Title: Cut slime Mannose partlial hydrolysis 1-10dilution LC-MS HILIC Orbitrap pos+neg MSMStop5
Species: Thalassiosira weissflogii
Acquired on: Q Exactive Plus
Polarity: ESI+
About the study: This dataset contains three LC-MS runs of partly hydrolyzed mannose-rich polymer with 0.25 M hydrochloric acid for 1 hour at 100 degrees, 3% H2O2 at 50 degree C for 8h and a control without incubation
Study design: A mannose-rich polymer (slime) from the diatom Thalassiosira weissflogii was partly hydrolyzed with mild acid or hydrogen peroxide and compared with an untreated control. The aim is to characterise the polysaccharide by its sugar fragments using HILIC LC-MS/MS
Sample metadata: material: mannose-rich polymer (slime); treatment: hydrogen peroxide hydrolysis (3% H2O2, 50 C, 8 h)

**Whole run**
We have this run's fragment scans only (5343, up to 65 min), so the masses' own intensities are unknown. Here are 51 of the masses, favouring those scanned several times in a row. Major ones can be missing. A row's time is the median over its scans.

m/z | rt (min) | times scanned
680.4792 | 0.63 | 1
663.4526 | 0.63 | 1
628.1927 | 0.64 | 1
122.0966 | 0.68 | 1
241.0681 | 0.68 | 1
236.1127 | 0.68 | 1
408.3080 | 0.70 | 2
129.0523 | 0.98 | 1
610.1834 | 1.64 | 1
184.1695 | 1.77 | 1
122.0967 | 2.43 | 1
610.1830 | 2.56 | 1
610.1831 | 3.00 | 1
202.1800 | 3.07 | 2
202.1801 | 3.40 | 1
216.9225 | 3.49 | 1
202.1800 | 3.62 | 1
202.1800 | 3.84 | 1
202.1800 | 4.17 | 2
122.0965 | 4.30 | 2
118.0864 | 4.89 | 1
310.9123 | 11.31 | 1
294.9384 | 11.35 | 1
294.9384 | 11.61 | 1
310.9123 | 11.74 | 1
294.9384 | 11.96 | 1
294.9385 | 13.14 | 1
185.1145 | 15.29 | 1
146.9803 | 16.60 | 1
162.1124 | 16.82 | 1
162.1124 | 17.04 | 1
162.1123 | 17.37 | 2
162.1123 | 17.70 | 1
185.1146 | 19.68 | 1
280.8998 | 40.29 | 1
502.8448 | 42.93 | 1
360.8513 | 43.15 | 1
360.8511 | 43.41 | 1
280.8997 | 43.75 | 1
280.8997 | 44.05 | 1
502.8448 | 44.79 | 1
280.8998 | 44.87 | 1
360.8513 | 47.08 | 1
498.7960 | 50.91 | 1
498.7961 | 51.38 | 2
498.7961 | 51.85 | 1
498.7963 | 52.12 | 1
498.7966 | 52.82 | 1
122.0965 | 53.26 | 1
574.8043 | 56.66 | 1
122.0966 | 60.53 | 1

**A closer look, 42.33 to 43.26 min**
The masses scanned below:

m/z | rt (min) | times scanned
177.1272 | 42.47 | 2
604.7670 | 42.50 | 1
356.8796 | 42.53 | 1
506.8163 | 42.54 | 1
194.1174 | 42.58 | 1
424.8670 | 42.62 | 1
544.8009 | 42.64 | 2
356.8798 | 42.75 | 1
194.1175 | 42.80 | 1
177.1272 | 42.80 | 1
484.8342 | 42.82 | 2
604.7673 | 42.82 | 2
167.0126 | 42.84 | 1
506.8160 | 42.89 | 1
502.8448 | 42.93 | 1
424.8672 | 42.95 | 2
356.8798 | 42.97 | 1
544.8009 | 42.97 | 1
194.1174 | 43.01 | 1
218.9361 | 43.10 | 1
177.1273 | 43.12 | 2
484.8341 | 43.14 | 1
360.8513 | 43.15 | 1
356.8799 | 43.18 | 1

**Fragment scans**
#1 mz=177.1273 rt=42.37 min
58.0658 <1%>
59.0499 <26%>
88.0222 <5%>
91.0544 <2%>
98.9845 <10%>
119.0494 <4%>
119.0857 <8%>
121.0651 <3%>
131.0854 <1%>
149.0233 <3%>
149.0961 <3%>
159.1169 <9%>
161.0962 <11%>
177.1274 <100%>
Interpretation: Likely formula C12H16O ([M+H]+, ion C12H17O+). Estimated probability 0.89.
Fragment ions: 177.1274 = C12H17O+ (precursor); 161.0962 = C11H13O+; 159.1169 = C12H15+; 149.0961 = C10H13O+; 131.0854 = C10H11+; 121.0651 = C8H9O+; 119.0857 = C9H11+; 119.0494 = C8H7O+; 91.0544 = C7H7+; 59.0499 = C3H7O+

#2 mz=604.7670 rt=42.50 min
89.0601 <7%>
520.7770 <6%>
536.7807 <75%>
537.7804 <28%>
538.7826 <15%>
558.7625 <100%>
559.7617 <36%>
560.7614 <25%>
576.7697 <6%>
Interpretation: Likely inorganic or metal-containing ion. Estimated probability 0.80.

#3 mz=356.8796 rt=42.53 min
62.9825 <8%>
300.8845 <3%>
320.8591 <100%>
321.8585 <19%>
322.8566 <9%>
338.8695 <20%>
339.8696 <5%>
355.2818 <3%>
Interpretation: Likely inorganic or metal-containing ion. Estimated probability 0.80.

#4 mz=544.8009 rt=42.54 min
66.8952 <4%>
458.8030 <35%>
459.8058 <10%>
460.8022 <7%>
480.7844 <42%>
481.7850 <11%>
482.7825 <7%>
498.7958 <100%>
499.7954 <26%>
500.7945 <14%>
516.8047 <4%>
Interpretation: Likely inorganic or metal-containing ion. Estimated probability 0.80.

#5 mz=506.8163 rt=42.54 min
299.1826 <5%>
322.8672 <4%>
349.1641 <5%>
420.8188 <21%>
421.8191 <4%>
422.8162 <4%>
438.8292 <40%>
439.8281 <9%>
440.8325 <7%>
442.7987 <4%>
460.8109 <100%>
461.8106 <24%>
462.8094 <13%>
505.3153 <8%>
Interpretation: Likely inorganic or metal-containing ion. Estimated probability 0.80.

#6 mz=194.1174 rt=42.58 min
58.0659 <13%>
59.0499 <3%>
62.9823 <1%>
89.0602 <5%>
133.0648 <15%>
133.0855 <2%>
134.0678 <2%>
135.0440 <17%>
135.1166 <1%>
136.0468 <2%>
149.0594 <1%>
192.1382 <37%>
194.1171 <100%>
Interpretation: Likely formula C11H15NO2 ([M+H]+, ion C11H16NO2+). Estimated probability 0.80.
Fragment ions: 194.1171 = C11H16NO2+ (precursor); 135.0440 = C8H7O2+; 133.0648 = C9H9O+; 59.0499 = C3H7O+; 58.0659 = C3H8N+
Ranked candidates for C11H15NO2 [M+H]+: 3,4-Methylenedioxy-N-methylamphetamine (MDMA), CNC(C)Cc1ccc2c(c1)OCO2 44%; 1,3-Benzodioxolylbutanamine, CCC(N)Cc1ccc2c(c1)OCO2 6%; other 50%

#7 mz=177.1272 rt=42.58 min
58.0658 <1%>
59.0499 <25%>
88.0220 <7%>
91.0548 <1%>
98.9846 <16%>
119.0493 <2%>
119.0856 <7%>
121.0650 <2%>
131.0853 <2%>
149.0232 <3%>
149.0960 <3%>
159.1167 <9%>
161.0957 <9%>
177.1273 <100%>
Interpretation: Likely formula C12H16O ([M+H]+, ion C12H17O+). Estimated probability 0.89.
Fragment ions: 177.1273 = C12H17O+ (precursor); 161.0957 = C11H13O+; 159.1167 = C12H15+; 149.0960 = C10H13O+; 131.0853 = C10H11+; 121.0650 = C8H9O+; 119.0856 = C9H11+; 119.0493 = C8H7O+; 91.0548 = C7H7+; 59.0499 = C3H7O+

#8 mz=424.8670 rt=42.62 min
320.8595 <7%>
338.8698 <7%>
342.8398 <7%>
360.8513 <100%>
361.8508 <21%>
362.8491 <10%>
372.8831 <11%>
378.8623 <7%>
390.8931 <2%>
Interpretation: Likely inorganic or metal-containing ion. Estimated probability 0.80.

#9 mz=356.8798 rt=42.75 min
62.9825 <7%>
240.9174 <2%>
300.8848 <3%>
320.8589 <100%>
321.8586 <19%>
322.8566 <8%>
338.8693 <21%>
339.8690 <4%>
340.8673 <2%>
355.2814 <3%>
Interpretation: Likely inorganic or metal-containing ion. Estimated probability 0.80.

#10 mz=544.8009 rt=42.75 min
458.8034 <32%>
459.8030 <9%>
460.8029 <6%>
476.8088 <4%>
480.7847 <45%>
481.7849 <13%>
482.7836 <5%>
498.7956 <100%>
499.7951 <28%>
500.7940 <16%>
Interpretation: Likely inorganic or metal-containing ion. Estimated probability 0.80.

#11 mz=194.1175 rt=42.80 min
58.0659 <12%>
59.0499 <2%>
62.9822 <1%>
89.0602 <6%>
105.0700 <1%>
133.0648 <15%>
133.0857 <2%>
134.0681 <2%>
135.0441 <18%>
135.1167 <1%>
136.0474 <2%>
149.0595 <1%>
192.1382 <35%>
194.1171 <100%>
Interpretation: Likely formula C11H15NO2 ([M+H]+, ion C11H16NO2+). Estimated probability 0.81.
Fragment ions: 194.1171 = C11H16NO2+ (precursor); 149.0595 = C9H9O2+; 135.1167 = C10H15+; 135.0441 = C8H7O2+; 133.0648 = C9H9O+; 105.0700 = C8H9+; 59.0499 = C3H7O+; 58.0659 = C3H8N+
Ranked candidates for C11H15NO2 [M+H]+: 3,4-Methylenedioxy-N-methylamphetamine (MDMA), CNC(C)Cc1ccc2c(c1)OCO2 44%; 1,3-Benzodioxolylbutanamine, CCC(N)Cc1ccc2c(c1)OCO2 4%; other 52%

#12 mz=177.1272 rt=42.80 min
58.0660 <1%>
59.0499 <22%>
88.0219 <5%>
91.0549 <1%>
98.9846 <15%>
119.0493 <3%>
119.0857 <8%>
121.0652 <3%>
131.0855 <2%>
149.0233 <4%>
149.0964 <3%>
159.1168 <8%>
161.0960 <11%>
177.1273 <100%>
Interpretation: Likely formula C12H16O ([M+H]+, ion C12H17O+). Estimated probability 0.89.
Fragment ions: 177.1273 = C12H17O+ (precursor); 161.0960 = C11H13O+; 159.1168 = C12H15+; 149.0964 = C10H13O+; 131.0855 = C10H11+; 121.0652 = C8H9O+; 119.0857 = C9H11+; 119.0493 = C8H7O+; 91.0549 = C7H7+; 59.0499 = C3H7O+

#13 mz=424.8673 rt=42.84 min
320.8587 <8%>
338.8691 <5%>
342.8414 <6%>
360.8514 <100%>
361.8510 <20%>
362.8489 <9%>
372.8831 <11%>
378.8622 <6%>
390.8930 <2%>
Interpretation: Likely inorganic or metal-containing ion. Estimated probability 0.80.

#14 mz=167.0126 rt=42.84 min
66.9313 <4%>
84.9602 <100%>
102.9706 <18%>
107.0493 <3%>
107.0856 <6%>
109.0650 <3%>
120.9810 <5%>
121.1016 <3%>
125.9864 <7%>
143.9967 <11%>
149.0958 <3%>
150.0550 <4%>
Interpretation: Likely inorganic or metal-containing ion. Estimated probability 0.80.

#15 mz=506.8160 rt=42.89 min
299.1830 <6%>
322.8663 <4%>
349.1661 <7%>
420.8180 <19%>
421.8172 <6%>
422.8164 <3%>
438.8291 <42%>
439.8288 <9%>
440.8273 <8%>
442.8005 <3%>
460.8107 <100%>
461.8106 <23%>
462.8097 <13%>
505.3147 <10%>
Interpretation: Likely inorganic or metal-containing ion. Estimated probability 0.80.

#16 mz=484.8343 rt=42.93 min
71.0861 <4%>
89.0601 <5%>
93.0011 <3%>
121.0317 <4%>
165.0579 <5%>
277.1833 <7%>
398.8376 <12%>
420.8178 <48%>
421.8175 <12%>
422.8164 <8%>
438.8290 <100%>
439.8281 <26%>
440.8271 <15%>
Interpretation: Likely inorganic or metal-containing ion. Estimated probability 0.80.

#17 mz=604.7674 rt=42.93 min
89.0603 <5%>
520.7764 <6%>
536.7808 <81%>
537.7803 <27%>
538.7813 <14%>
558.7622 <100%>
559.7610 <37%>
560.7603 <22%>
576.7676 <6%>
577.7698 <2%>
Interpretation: Likely inorganic or metal-containing ion. Estimated probability 0.80.

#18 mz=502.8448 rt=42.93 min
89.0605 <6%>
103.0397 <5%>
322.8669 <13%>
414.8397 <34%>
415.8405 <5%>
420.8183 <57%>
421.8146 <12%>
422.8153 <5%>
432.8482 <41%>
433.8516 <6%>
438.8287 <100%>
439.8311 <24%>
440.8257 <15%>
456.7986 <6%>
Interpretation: Likely inorganic or metal-containing ion. Estimated probability 0.80.

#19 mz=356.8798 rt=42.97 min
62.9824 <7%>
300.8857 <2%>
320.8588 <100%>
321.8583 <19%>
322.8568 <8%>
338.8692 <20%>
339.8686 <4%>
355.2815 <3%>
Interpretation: Likely inorganic or metal-containing ion. Estimated probability 0.80.

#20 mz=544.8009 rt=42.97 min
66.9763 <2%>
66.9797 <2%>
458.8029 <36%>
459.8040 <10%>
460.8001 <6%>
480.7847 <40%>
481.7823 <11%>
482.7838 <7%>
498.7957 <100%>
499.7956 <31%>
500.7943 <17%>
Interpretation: Likely inorganic or metal-containing ion. Estimated probability 0.80.

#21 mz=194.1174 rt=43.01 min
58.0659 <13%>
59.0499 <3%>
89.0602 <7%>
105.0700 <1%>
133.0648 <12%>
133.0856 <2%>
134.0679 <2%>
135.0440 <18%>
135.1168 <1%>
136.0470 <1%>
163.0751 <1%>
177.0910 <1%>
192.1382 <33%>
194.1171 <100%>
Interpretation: Likely formula C11H15NO2 ([M+H]+, ion C11H16NO2+). Estimated probability 0.80.
Fragment ions: 194.1171 = C11H16NO2+ (precursor); 135.0440 = C8H7O2+; 133.0648 = C9H9O+; 59.0499 = C3H7O+; 58.0659 = C3H8N+
Ranked candidates for C11H15NO2 [M+H]+: 3,4-Methylenedioxy-N-methylamphetamine (MDMA), CNC(C)Cc1ccc2c(c1)OCO2 44%; 1,3-Benzodioxolylbutanamine, CCC(N)Cc1ccc2c(c1)OCO2 6%; other 50%

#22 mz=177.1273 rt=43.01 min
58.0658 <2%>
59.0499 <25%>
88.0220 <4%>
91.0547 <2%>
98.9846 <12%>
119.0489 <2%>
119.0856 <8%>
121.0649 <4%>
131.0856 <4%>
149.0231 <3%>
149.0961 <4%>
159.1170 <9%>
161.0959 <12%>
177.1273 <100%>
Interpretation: Likely formula C12H16O ([M+H]+, ion C12H17O+). Estimated probability 0.89.
Fragment ions: 177.1273 = C12H17O+ (precursor); 161.0959 = C11H13O+; 159.1170 = C12H15+; 149.0961 = C10H13O+; 131.0856 = C10H11+; 121.0649 = C8H9O+; 119.0856 = C9H11+; 119.0489 = C8H7O+; 91.0547 = C7H7+; 59.0499 = C3H7O+

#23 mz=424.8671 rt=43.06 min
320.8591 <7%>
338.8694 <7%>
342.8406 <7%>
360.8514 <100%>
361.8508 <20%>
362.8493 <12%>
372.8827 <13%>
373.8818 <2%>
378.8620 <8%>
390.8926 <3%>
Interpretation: Likely inorganic or metal-containing ion. Estimated probability 0.80.

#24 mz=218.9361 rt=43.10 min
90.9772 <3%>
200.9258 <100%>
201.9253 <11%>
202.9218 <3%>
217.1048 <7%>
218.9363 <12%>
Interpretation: Likely inorganic or metal-containing ion. Estimated probability 0.80.

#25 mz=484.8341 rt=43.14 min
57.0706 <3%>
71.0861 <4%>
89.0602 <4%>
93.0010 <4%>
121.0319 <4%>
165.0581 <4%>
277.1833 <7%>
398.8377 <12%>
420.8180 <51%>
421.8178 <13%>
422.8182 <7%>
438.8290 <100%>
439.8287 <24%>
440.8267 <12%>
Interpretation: Likely inorganic or metal-containing ion. Estimated probability 0.80.

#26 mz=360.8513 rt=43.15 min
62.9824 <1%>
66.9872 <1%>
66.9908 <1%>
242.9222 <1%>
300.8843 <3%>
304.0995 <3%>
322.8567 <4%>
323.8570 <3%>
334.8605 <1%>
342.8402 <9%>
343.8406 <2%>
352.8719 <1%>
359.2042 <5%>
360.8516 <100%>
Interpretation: Likely inorganic or metal-containing ion. Estimated probability 0.80.

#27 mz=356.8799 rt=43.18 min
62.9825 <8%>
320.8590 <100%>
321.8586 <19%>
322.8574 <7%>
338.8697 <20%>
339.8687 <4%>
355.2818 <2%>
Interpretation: Likely inorganic or metal-containing ion. Estimated probability 0.80.

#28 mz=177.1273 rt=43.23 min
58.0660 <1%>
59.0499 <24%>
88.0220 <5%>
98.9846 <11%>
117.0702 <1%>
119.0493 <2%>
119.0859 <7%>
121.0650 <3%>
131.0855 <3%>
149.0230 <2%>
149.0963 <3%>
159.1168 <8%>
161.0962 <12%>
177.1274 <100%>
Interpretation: Likely formula C12H16O ([M+H]+, ion C12H17O+). Estimated probability 0.89.
Fragment ions: 177.1274 = C12H17O+ (precursor); 161.0962 = C11H13O+; 159.1168 = C12H15+; 149.0963 = C10H13O+; 131.0855 = C10H11+; 121.0650 = C8H9O+; 119.0859 = C9H11+; 119.0493 = C8H7O+; 117.0702 = C9H9+; 59.0499 = C3H7O+

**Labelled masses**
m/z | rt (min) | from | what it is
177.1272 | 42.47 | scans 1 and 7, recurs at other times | probably C12H16O [M+H]+ (perhaps background, or a peak's tail)
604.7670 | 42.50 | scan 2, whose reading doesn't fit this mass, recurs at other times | not assigned (perhaps background, or a peak's tail)
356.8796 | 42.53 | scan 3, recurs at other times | probably an inorganic or metal-containing ion (perhaps background, or a peak's tail)
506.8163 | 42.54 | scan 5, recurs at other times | probably an inorganic or metal-containing ion (perhaps background, or a peak's tail)
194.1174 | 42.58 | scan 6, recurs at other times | probably C11H15NO2 [M+H]+ (perhaps background, or a peak's tail)
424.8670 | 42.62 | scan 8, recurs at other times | probably an inorganic or metal-containing ion (perhaps background, or a peak's tail)
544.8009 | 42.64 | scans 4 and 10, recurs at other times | probably an inorganic or metal-containing ion (perhaps background, or a peak's tail)
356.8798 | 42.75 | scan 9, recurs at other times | probably an inorganic or metal-containing ion (perhaps background, or a peak's tail)
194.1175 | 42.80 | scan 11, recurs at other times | probably C11H15NO2 [M+H]+ (perhaps background, or a peak's tail)
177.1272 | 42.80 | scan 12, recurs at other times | probably C12H16O [M+H]+ (perhaps background, or a peak's tail)
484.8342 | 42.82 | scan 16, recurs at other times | probably an inorganic or metal-containing ion (perhaps background, or a peak's tail)
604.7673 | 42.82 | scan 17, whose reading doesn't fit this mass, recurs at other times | not assigned (perhaps background, or a peak's tail)
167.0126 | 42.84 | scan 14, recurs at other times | probably an inorganic or metal-containing ion (perhaps background, or a peak's tail)
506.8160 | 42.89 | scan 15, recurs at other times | probably an inorganic or metal-containing ion (perhaps background, or a peak's tail)
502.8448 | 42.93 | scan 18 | probably an inorganic or metal-containing ion
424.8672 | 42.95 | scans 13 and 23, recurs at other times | probably an inorganic or metal-containing ion (perhaps background, or a peak's tail)
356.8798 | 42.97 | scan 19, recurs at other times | probably an inorganic or metal-containing ion (perhaps background, or a peak's tail)
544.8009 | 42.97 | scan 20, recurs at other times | probably an inorganic or metal-containing ion (perhaps background, or a peak's tail)
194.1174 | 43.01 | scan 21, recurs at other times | probably C11H15NO2 [M+H]+ (perhaps background, or a peak's tail)
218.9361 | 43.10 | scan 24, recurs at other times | probably an inorganic or metal-containing ion (perhaps background, or a peak's tail)
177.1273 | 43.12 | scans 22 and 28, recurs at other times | probably C12H16O [M+H]+ (perhaps background, or a peak's tail)
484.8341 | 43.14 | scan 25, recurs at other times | probably an inorganic or metal-containing ion (perhaps background, or a peak's tail)
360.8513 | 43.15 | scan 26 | probably an inorganic or metal-containing ion
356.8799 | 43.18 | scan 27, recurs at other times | probably an inorganic or metal-containing ion (perhaps background, or a peak's tail)